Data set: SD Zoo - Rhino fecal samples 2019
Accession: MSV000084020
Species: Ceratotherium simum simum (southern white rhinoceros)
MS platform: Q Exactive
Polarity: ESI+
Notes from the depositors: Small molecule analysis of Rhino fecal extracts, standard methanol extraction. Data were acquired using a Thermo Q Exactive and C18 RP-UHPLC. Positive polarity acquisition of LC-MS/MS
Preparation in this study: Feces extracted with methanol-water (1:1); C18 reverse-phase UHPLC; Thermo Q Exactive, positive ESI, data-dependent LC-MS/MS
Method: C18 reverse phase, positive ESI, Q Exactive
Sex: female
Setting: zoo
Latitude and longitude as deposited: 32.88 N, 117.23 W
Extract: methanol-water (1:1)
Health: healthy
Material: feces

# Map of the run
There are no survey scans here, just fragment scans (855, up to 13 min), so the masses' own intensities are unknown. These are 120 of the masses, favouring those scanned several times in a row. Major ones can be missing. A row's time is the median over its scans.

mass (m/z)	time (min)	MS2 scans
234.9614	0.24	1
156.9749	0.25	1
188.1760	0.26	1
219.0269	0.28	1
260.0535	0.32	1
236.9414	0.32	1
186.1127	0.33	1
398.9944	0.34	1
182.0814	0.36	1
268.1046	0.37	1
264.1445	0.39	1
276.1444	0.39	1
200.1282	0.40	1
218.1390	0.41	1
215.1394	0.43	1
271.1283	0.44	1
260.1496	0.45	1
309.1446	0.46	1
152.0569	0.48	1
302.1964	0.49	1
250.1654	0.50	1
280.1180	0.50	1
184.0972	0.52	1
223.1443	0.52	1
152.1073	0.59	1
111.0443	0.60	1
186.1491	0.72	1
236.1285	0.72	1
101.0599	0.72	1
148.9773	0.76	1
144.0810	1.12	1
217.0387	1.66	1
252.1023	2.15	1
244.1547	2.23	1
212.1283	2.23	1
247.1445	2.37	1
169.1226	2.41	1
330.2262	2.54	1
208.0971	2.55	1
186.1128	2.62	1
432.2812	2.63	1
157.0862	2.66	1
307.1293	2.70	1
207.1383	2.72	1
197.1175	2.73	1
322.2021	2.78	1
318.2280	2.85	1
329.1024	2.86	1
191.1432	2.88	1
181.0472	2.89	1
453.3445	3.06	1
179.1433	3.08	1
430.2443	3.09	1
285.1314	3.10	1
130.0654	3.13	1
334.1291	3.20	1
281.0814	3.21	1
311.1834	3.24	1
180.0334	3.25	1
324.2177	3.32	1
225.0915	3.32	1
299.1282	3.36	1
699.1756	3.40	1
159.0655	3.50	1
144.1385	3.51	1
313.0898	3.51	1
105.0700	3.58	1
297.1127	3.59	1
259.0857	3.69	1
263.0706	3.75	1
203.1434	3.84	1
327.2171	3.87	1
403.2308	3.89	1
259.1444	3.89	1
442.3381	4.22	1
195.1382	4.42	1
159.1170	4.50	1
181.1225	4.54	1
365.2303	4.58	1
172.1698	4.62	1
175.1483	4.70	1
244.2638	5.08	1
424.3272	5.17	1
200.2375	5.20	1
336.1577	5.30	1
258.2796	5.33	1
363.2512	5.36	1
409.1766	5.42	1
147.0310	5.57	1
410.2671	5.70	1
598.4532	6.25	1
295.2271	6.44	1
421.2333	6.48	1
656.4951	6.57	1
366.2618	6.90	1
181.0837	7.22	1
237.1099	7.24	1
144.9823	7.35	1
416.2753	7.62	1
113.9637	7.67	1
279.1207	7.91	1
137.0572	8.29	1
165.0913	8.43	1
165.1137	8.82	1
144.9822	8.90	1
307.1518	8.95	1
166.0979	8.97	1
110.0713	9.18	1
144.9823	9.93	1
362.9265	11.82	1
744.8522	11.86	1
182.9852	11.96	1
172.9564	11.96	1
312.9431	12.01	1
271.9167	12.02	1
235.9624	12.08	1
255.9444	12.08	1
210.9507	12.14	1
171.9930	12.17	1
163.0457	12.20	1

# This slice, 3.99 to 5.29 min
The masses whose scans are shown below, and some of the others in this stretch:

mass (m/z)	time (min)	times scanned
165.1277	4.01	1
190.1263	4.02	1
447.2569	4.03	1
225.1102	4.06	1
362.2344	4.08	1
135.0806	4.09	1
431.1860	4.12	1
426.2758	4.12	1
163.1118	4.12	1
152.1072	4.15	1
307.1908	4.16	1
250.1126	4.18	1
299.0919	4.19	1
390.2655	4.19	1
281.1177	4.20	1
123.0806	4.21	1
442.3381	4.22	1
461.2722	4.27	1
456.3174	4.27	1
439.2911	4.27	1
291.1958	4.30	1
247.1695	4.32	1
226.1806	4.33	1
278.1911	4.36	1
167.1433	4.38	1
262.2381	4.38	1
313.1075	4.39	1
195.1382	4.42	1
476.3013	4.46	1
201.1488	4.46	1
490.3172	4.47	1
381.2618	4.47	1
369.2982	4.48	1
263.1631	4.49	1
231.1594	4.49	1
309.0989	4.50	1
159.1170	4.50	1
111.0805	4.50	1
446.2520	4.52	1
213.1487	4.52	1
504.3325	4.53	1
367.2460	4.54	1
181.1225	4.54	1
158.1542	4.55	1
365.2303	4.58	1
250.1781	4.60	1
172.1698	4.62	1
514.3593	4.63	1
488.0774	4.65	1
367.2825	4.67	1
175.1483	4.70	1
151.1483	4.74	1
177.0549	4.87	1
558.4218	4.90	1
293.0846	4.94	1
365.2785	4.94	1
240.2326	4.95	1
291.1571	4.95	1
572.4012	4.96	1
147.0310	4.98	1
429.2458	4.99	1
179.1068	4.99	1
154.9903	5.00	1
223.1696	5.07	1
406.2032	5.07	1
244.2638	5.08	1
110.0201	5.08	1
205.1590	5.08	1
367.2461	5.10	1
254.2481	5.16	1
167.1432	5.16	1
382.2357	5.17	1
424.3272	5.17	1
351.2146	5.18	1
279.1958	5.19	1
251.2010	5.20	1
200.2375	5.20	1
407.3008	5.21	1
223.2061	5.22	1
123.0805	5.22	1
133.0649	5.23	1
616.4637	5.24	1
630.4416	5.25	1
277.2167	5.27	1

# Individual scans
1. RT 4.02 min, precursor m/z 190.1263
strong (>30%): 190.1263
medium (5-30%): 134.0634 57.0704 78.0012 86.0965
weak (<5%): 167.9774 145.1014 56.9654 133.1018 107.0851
Ion C9H20NOS+, likely [M+H]+ of C9H19NOS; structure open.
Annotated peaks:
190.1263: precursor
134.0634: C5H12NOS+ loss of C4H8
107.0851: C8H11+
86.0965: C5H12N+ loss of C4H8OS
78.0012: CH4NOS+ loss of C8H16
57.0704: C4H9+ loss of C5H11NOS

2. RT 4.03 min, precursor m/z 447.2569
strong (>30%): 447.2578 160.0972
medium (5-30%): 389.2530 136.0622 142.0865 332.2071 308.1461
Tentative composition C20H40NaO9+. This ion alone may not settle the call.

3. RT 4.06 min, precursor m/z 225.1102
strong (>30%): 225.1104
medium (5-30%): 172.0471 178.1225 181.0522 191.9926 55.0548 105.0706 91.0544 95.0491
The ion is C10H18NaO4+. This ion alone may not settle the call.

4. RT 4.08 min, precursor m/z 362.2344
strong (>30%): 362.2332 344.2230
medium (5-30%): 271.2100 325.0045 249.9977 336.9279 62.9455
The ion is C21H32NO4+. This scan alone may not settle the call.
Candidates for C21H31NO4 [M+H]+, with the chance of each:
10% CC(=NO)C1CCC2C3=CC(=O)C4CC(O)C(O)CC4(C)C3CCC21C
3% CC(=O)C1CCC2C3=CC(=NO)C4CC(O)C(O)CC4(C)C3CCC12C
3% CN1C(=O)C=CC2(C)C3CCC4(C)C(O)C(CC(=O)O)CC4C3CCC12
3% CJ-17, CC1CCC2C(C=CC(C)C2(C)C(O)=C2C(=O)C(C(C)O)N(C)C2=O)C1
81% other
Annotated peaks:
362.2332: precursor
344.2230: C21H30NO3+ loss of H2O

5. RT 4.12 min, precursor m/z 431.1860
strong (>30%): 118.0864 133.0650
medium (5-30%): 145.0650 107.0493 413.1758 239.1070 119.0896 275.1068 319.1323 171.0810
The ion is C27H27O5+. This scan alone may not settle the call.
Annotated peaks:
413.1758: C27H25O4+ loss of H2O
275.1068: C19H15O2+ loss of C8H12O3
239.1070: C16H15O2+ loss of C11H12O3
171.0810: C12H11O+
145.0650: C10H9O+
133.0650: C9H9O+
107.0493: C7H7O+

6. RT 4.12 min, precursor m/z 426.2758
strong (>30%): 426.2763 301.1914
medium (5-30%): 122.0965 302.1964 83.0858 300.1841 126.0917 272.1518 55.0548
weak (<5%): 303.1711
Tentative composition C25H36N3O3+.
Annotated peaks:
426.2763: precursor
303.1711: C17H23N2O3+ loss of C8H13N
301.1914: C18H25N2O2+ loss of C7H11NO
300.1841: C18H24N2O2+•
126.0917: C7H12NO+
122.0965: C8H12N+
83.0858: C6H11+
55.0548: C4H7+

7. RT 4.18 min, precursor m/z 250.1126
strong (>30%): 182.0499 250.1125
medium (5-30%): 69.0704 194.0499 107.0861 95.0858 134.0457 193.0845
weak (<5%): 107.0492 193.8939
[M+H]+ of C11H15N5S; best candidate, uncertain: N-(3-methylbut-2-enyl)-2-methylsulfanyl-7H-purin-6-amine, CSc1nc(NCC=C(C)C)c2[nH]cnc2n1.
Candidates for C11H15N5S [M+H]+, with the chance of each:
59% N-(3-methylbut-2-enyl)-2-methylsulfanyl-7H-purin-6-amine, CSc1nc(NCC=C(C)C)c2[nH]cnc2n1
41% other
Annotated peaks:
250.1125: precursor
194.0499: C7H8N5S+ loss of C4H8
182.0499: C6H8N5S+ loss of C5H8
134.0457: C5H4N5+ loss of C6H12S
107.0861: C8H11+ loss of C3H5N5S
95.0858: C7H11+ loss of C4H5N5S
69.0704: C5H9+ loss of C6H7N5S

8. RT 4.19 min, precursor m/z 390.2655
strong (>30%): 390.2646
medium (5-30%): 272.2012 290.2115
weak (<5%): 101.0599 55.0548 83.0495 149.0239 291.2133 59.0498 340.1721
The ion is C23H36NO4+. This scan alone may not settle the call.
Annotated peaks:
390.2646: precursor
290.2115: C18H28NO2+ loss of C5H8O2
272.2012: C18H26NO+ loss of C5H10O3
149.0239: C8H5O3+
101.0599: C5H9O2+
83.0495: C5H7O+
59.0498: C3H7O+
55.0548: C4H7+

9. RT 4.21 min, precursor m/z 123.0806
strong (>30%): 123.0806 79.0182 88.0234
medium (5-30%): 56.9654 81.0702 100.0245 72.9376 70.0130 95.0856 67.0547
Ion C8H11O+, likely [M+H]+ of C8H10O; structure open.

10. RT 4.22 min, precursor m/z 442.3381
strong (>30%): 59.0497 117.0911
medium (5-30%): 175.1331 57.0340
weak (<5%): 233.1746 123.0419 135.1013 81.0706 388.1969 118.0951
[M+NH4]+ of C21H44O8, probably PPG (7), CC(O)COC(C)COC(C)COC(C)COC(C)COC(C)COC(C)CO.
Candidates for C21H44O8 [M+NH4]+, with the chance of each:
85% PPG (7), CC(O)COC(C)COC(C)COC(C)COC(C)COC(C)COC(C)CO
3% CC(O)COCC(C)OCC(C)OCC(C)OCC(C)OCC(C)OCC(C)O
12% other
Annotated peaks:
233.1746: C12H25O4+
175.1331: C9H19O3+
117.0911: C6H13O2+
59.0497: C3H7O+
57.0340: C3H5O+

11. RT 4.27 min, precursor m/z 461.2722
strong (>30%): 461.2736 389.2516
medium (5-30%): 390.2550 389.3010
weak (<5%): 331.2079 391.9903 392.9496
Ion C21H42NaO9+, likely [M+Na]+ of C21H42O9; structure open.
Candidates for C21H42O9 [M+Na]+, with the chance of each:
24% CC(O)COC(C)COC(C)COC(C)COC(C)COC(C)COCCC(=O)O
11% CC(O)COC(C)COC(C)COC(C)COC(C)COC(C)COC(C)C(=O)O (in silico)
65% other
Annotated peaks:
461.2736: precursor
389.2516: C18H38NaO7+ loss of C3H4O2

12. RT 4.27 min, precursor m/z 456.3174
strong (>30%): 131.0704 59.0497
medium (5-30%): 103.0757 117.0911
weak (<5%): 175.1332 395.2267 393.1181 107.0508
Comes out with scan 11, and together they fit one molecule, C21H42O9, as [M+Na]+ there and [M+NH4]+ here. That would make the ion C21H46NO9+.
Candidates for C21H42O9 [M+NH4]+, with the chance of each:
15% CC(O)COC(C)COC(C)COC(C)COC(C)COC(C)COC(C)C(=O)O (in silico)
5% CC(O)COC(C)COC(C)COC(C)COC(C)COC(C)COCCC(=O)O
80% other
Annotated peaks:
131.0704: C6H11O3+
117.0911: C6H13O2+
103.0757: C5H11O2+
59.0497: C3H7O+

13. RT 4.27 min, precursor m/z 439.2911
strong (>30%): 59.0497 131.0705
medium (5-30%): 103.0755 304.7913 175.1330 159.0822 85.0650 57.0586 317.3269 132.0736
Elutes with scan 11, and the two masses fit one molecule, C21H42O9, as [M+Na]+ there and [M+H]+ here. That would make the ion C21H43O9+.
Candidates for C21H42O9 [M+H]+, with the chance of each:
17% CC(O)COC(C)COC(C)COC(C)COC(C)COC(C)COC(C)C(=O)O (in silico)
8% CC(O)COC(C)COC(C)COC(C)COC(C)COC(C)COCCC(=O)O
75% other
Annotated peaks:
175.1330: C9H19O3+
131.0705: C6H11O3+
103.0755: C5H11O2+
85.0650: C5H9O+
59.0497: C3H7O+

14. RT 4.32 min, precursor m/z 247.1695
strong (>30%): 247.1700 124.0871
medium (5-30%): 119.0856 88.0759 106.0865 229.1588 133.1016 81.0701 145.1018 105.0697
The ion is C16H23O2+.
Annotated peaks:
247.1700: precursor
229.1588: C16H21O+ loss of H2O
145.1018: C11H13+ loss of C5H10O2
133.1016: C10H13+ loss of C6H10O2
119.0856: C9H11+ loss of C7H12O2
105.0697: C8H9+ loss of C8H14O2
81.0701: C6H9+ loss of C10H14O2

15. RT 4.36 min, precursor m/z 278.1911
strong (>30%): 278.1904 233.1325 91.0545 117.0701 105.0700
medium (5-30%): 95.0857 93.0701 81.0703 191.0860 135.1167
The ion is C20H24N+.
Annotated peaks:
278.1904: precursor
233.1325: C18H17+ loss of C2H7N
191.0860: C15H11+ loss of C5H13N
135.1167: C10H15+ loss of C10H9N
117.0701: C9H9+ loss of C11H15N
105.0700: C8H9+ loss of C12H15N
95.0857: C7H11+ loss of C13H13N
93.0701: C7H9+ loss of C13H15N
91.0545: C7H7+ loss of C13H17N
81.0703: C6H9+ loss of C14H15N

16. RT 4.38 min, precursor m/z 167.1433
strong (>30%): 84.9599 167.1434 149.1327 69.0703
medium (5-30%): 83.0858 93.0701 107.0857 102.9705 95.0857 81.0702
The ion is C11H19O+.
Annotated peaks:
167.1434: precursor
149.1327: C11H17+ loss of H2O
107.0857: C8H11+ loss of C3H8O
95.0857: C7H11+ loss of C4H8O
93.0701: C7H9+ loss of C4H10O
83.0858: C6H11+ loss of C5H8O
81.0702: C6H9+ loss of C5H10O
69.0703: C5H9+ loss of C6H10O

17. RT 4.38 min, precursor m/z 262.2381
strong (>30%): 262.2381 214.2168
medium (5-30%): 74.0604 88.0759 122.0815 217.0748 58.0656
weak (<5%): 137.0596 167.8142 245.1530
Tentatively N,N-bis(2-hydroxyethyl)decan-1-amine oxide, CCCCCCCCCC[N+]([O-])(CCO)CCO or a related isomer (C14H31NO3, [M+H]+).
Annotated peaks:
262.2381: precursor
214.2168: C13H28NO+ loss of CH4O2
122.0815: C4H12NO3+ loss of C10H20
88.0759: C4H10NO+ loss of C10H22O2
74.0604: C3H8NO+ loss of C11H24O2
58.0656: C3H8N+

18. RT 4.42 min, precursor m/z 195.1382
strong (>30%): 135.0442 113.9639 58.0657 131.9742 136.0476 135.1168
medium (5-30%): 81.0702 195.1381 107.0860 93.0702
Ion C12H19O2+, likely [M+H]+ of C12H18O2; structure open.

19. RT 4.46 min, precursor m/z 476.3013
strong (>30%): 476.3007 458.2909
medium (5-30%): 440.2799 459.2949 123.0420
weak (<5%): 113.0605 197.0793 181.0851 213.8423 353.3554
The ion is C27H42NO6+. This scan alone may not settle the call.
Candidates for C27H43NO7 [M+H-H2O]+, with the chance of each:
11% Zygadenine, CC1CCC2N(C1)CC1C(C(O)C(O)C3(O)C1CC14OC5(O)C(O)CCC1(C)C5CCC34)C2(C)O
89% other
Annotated peaks:
476.3007: precursor
458.2909: C27H40NO5+ loss of H2O
440.2799: C27H38NO4+ loss of 2 H2O
113.0605: C6H9O2+

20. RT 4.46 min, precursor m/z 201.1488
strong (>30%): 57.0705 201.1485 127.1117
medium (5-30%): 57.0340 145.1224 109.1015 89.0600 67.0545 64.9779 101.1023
The ion is C11H21O3+.
Annotated peaks:
201.1485: precursor
145.1224: C8H17O2+ loss of C3H4O
127.1117: C8H15O+ loss of C3H6O2
109.1015: C8H13+ loss of C3H8O3
67.0545: C5H7+ loss of C6H14O3
57.0705: C4H9+ loss of C7H12O3
57.0340: C3H5O+ loss of C8H16O2

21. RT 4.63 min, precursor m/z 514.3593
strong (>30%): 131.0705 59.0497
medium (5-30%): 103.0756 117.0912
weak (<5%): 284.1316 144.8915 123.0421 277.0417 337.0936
Ion C24H52NO10+, likely [M+NH4]+ of C24H48O10; structure open.
Candidates for C24H48O10 [M+NH4]+, with the chance of each:
16% CC(O)COC(C)COC(C)COC(C)COC(C)COC(C)COC(C)COC(C)C(=O)O (in silico)
8% CC(O)COC(C)COC(C)COC(C)C(=O)OC(C)COC(C)COC(C)COC(C)CO
4% CC(O)COC(C)COC(C)COC(C)COC(C)COC(C)COC(C)COCCC(=O)O
72% other
Annotated peaks:
131.0705: C6H11O3+
117.0912: C6H13O2+
103.0756: C5H11O2+
59.0497: C3H7O+

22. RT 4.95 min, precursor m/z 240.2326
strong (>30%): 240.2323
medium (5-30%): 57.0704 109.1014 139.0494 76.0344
The ion is C15H30NO+.
Annotated peaks:
240.2323: precursor
109.1014: C8H13+ loss of C7H17NO
57.0704: C4H9+ loss of C11H21NO

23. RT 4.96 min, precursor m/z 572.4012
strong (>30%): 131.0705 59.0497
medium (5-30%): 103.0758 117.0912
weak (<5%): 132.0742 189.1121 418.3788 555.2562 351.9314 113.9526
Ion C27H58NO11+, likely [M+NH4]+ of C27H54O11; structure open.
Candidates for C27H54O11 [M+NH4]+, with the chance of each:
10% CC(O)COC(C)COC(C)COC(C)COC(C)COC(C)COC(C)COC(C)COC(C)C(=O)O (in silico)
8% CC(O)COC(C)COC(C)COC(C)C(=O)OC(C)COC(C)COC(C)COC(C)COC(C)CO
7% CC(O)COC(C)COC(C)COC(C)COC(C)COC(C)COC(C)COC(C)COCCC(=O)O
75% other
Annotated peaks:
189.1121: C9H17O4+
131.0705: C6H11O3+
117.0912: C6H13O2+
103.0758: C5H11O2+
59.0497: C3H7O+

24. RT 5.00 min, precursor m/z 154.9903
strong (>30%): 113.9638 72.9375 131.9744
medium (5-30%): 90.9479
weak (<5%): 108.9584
Reads as inorganic or metal-containing ion.

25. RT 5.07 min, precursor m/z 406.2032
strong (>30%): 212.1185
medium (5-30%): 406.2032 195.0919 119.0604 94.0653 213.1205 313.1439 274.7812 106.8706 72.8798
The ion is C26H24N5+. Class: Benzene and substituted derivatives.
Annotated peaks:
406.2032: precursor
212.1185: C13H14N3+ loss of C13H10N2
195.0919: C13H11N2+
119.0604: C7H7N2+
94.0653: C6H8N+

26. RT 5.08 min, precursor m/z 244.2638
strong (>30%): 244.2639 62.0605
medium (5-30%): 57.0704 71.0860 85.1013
Ion C15H34NO+, likely [M+H]+ of C15H33NO; structure open.
Candidates for C15H33NO [M+H]+, with the chance of each:
16% 2-(tridecan-2-ylamino)ethanol, CCCCCCCCCCCC(C)NCCO
84% other
Annotated peaks:
244.2639: precursor
85.1013: C6H13+ loss of C9H21NO
71.0860: C5H11+ loss of C10H23NO
62.0605: C2H8NO+ loss of C13H26
57.0704: C4H9+ loss of C11H25NO

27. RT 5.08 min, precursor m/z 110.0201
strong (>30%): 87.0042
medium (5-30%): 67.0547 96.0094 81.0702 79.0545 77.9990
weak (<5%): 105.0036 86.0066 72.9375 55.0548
No confident match or formula.

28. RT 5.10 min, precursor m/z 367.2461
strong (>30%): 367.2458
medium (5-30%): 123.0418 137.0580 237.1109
Tentative composition C19H36NaO5+.
Annotated peaks:
367.2458: precursor
237.1109: C11H18NaO4+ loss of C8H18O
137.0580: C6H10NaO2+
123.0418: C5H8NaO2+

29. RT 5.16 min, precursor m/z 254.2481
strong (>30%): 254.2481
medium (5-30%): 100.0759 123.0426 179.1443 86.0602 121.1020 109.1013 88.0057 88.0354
Tentative composition C16H32NO+.
Annotated peaks:
254.2481: precursor
121.1020: C9H13+
109.1013: C8H13+ loss of C8H19NO
100.0759: C5H10NO+ loss of C11H22
86.0602: C4H8NO+ loss of C12H24

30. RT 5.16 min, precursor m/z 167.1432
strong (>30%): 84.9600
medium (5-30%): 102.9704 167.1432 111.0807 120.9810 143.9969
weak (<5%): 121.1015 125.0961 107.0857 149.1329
The ion is C11H19O+. Much of the strong signal is not assigned to this ion.

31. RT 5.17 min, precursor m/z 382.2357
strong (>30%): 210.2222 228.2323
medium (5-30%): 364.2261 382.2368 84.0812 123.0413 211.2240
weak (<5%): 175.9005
Tentative composition C17H37NO6P+.
Annotated peaks:
382.2368: precursor
364.2261: C17H35NO5P+ loss of H2O
228.2323: C14H30NO+ loss of C3H7O5P
210.2222: C14H28N+ loss of C3H9O6P
84.0812: C5H10N+

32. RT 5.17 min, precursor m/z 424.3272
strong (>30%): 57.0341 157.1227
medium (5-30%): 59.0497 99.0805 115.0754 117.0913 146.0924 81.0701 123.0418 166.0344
[M+NH4]+ of C21H42O7; best candidate, uncertain: C=CCOCC(C)OCC(C)OCC(C)OCC(C)OCC(C)OCC(C)O.
Candidates for C21H42O7 [M+NH4]+, with the chance of each:
60% C=CCOCC(C)OCC(C)OCC(C)OCC(C)OCC(C)OCC(C)O
3% C=CCOC(C)COC(C)COC(C)COC(C)COC(C)COC(C)CO (in silico)
37% other
Annotated peaks:
166.0344: C4H8NO6+
157.1227: C9H17O2+
117.0913: C6H13O2+
115.0754: C6H11O2+
99.0805: C6H11O+
81.0701: C6H9+
59.0497: C3H7O+
57.0341: C3H5O+

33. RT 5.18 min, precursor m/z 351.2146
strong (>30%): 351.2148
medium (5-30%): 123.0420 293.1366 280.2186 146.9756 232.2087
Tentative composition C18H32NaO5+. This ion alone may not settle the call.
Annotated peaks:
351.2148: precursor
293.1366: C14H22NaO5+ loss of C4H10
123.0420: C5H8NaO2+

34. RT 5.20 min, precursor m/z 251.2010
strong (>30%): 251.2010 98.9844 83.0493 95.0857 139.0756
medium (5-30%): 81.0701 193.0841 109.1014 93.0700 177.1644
The ion is C16H27O2+.
Annotated peaks:
251.2010: precursor
177.1644: C13H21+ loss of C3H6O2
139.0756: C8H11O2+ loss of C8H16
109.1014: C8H13+ loss of C8H14O2
95.0857: C7H11+ loss of C9H16O2
93.0700: C7H9+ loss of C9H18O2
83.0493: C5H7O+ loss of C11H20O
81.0701: C6H9+ loss of C10H18O2

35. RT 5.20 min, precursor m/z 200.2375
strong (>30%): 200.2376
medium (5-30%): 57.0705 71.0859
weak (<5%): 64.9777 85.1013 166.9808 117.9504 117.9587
The ion is C13H30N+.
Annotated peaks:
200.2376: precursor
85.1013: C6H13+ loss of C7H17N
71.0859: C5H11+ loss of C8H19N
57.0705: C4H9+ loss of C9H21N

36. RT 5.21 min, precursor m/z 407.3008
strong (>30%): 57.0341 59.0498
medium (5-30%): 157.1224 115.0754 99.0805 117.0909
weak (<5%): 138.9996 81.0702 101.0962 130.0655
Appears at about the same time as scan 32, and the two masses fit one molecule, C21H42O7, as [M+NH4]+ there and [M+H]+ here. [M+H]+ of C21H42O7; best candidate, uncertain: C=CCOCC(C)OCC(C)OCC(C)OCC(C)OCC(C)OCC(C)O.
Candidates for C21H42O7 [M+H]+, with the chance of each:
54% C=CCOCC(C)OCC(C)OCC(C)OCC(C)OCC(C)OCC(C)O
46% other
Annotated peaks:
157.1224: C9H17O2+
117.0909: C6H13O2+
115.0754: C6H11O2+
99.0805: C6H11O+
59.0498: C3H7O+
57.0341: C3H5O+

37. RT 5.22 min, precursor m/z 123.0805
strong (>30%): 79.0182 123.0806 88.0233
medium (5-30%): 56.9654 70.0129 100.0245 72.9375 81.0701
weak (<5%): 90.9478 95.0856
Ion C8H11O+, likely [M+H]+ of C8H10O; structure open.

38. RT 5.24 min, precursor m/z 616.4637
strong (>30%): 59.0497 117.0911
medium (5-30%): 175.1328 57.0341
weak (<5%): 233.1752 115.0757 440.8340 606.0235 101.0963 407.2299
[M+NH4]+ of C30H62O11, probably PPG (10), CC(O)COC(C)COC(C)COC(C)COC(C)COC(C)COC(C)COC(C)COC(C)COC(C)CO.
Candidates for C30H62O11 [M+NH4]+, with the chance of each:
81% PPG (10), CC(O)COC(C)COC(C)COC(C)COC(C)COC(C)COC(C)COC(C)COC(C)COC(C)CO
6% CC(O)COC(C)COC(C)COC(C)COC(C)COCC(C)OCC(C)OCC(C)OCC(C)OCC(C)O
13% other
Annotated peaks:
233.1752: C12H25O4+
175.1328: C9H19O3+
117.0911: C6H13O2+
115.0757: C6H11O2+
59.0497: C3H7O+
57.0341: C3H5O+

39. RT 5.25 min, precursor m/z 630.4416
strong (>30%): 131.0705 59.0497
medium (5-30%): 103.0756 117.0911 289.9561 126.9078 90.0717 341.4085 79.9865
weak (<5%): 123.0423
Ion C30H64NO12+, likely [M+NH4]+ of C30H60O12; structure open.
Candidates for C30H60O12 [M+NH4]+, with the chance of each:
11% CC(O)COC(C)COC(C)COC(C)COC(C)COC(C)COC(C)COC(C)COC(C)COC(C)C(=O)O (in silico)
4% CC(O)COC(C)COC(C)COC(C)COC(C)COC(C)COC(C)COC(C)COC(C)COCCC(=O)O
85% other
Annotated peaks:
131.0705: C6H11O3+
117.0911: C6H13O2+
103.0756: C5H11O2+
59.0497: C3H7O+

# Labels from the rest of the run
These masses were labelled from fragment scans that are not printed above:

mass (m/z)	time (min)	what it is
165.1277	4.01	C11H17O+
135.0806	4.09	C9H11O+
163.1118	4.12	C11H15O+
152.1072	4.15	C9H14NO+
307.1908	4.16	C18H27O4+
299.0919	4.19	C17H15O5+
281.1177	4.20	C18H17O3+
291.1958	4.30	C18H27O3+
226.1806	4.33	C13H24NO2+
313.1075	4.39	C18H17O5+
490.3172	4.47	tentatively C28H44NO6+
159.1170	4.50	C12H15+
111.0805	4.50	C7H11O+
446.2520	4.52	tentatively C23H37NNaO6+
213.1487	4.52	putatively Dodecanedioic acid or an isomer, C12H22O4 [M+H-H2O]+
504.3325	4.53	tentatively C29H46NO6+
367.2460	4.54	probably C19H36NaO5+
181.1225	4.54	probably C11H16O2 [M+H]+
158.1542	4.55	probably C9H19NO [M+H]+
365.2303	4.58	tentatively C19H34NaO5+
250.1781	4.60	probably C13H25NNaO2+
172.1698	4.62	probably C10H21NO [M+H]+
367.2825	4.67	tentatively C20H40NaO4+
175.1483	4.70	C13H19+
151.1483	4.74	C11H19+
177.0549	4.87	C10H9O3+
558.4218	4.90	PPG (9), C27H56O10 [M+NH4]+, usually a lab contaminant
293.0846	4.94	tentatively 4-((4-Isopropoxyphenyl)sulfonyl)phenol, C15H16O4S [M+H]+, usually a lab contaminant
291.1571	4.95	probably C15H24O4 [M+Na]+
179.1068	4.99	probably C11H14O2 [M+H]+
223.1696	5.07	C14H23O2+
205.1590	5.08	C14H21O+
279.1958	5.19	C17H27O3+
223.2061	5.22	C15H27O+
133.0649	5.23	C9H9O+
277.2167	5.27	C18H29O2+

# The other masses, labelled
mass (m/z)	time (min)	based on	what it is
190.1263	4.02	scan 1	probably C9H19NOS [M+H]+
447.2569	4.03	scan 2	tentatively C20H40NaO9+
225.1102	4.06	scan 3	probably C10H18NaO4+
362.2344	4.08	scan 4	probably C21H32NO4+
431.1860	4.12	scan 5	probably C27H27O5+
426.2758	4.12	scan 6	tentatively C25H36N3O3+
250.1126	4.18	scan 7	tentatively N-(3-methylbut-2-enyl)-2-methylsulfanyl-7H-purin-6-amine, C11H15N5S [M+H]+
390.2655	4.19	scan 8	probably C23H36NO4+
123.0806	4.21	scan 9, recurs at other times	probably C8H10O [M+H]+ (perhaps background, or a peak's tail)
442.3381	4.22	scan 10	likely PPG (7), C21H44O8 [M+NH4]+, usually a lab contaminant
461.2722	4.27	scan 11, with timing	probably [M+Na]+ of the molecule that gives 439.2911 (C21H42O9)
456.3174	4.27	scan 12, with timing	probably [M+NH4]+ of the molecule that gives 439.2911 (C21H42O9)
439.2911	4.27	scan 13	probably C21H42O9 [M+H]+
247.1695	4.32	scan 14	C16H23O2+
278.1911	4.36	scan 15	C20H24N+
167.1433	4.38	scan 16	C11H19O+
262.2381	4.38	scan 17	tentatively N,N-bis(2-hydroxyethyl)decan-1-amine oxide or an isomer, C14H31NO3 [M+H]+, usually a lab contaminant
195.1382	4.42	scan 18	probably C12H18O2 [M+H]+
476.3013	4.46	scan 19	probably C27H42NO6+
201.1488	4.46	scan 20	C11H21O3+
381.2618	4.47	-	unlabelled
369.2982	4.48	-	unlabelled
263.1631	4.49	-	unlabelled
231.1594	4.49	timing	probably [M+H]+ of the molecule that gives 213.1487 (putatively Dodecanedioic acid or an isomer)
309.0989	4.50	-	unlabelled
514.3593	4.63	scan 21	probably C24H48O10 [M+NH4]+
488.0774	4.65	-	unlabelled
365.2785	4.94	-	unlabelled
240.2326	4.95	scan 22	C15H30NO+
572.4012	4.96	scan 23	probably C27H54O11 [M+NH4]+
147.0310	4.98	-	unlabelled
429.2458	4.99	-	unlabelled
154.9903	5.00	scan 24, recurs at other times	probably an inorganic or metal-containing ion (perhaps background, or a peak's tail)
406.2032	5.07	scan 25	C26H24N5+
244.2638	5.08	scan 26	probably C15H33NO [M+H]+
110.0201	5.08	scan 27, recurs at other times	unlabelled (perhaps background, or a peak's tail)
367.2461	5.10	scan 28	tentatively C19H36NaO5+
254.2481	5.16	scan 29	tentatively C16H32NO+
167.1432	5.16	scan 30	probably C11H19O+ (the spectrum may be mixed)
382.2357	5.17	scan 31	tentatively C17H37NO6P+
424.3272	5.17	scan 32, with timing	probably [M+NH4]+ of the molecule that gives 407.3008 (tentatively C=CCOCC(C)OCC(C)OCC(C)OCC(C)OCC(C)OCC(C)O), usually a lab contaminant
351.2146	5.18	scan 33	tentatively C18H32NaO5+
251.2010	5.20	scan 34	C16H27O2+
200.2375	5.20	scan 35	C13H30N+
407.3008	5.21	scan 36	tentatively C=CCOCC(C)OCC(C)OCC(C)OCC(C)OCC(C)OCC(C)O, C21H42O7 [M+H]+, usually a lab contaminant
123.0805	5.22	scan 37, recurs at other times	probably C8H10O [M+H]+ (perhaps background, or a peak's tail)
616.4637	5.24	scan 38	likely PPG (10), C30H62O11 [M+NH4]+, usually a lab contaminant
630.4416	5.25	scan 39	probably C30H60O12 [M+NH4]+

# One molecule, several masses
- At 4.27 min, 3 masses probably come from one molecule, C21H42O9: 439.2911 [M+H]+, 461.2722 [M+Na]+ and 456.3174 [M+NH4]+.
- At 4.52 min, 2 masses probably come from one molecule, putatively Dodecanedioic acid or an isomer (C12H22O4): 213.1487 [M+H-H2O]+ and 231.1594 [M+H]+.
- At 5.21 min, 2 masses probably come from one molecule, tentatively C=CCOCC(C)OCC(C)OCC(C)OCC(C)OCC(C)OCC(C)O (C21H42O7), usually a lab contaminant: 407.3008 [M+H]+ and 424.3272 [M+NH4]+.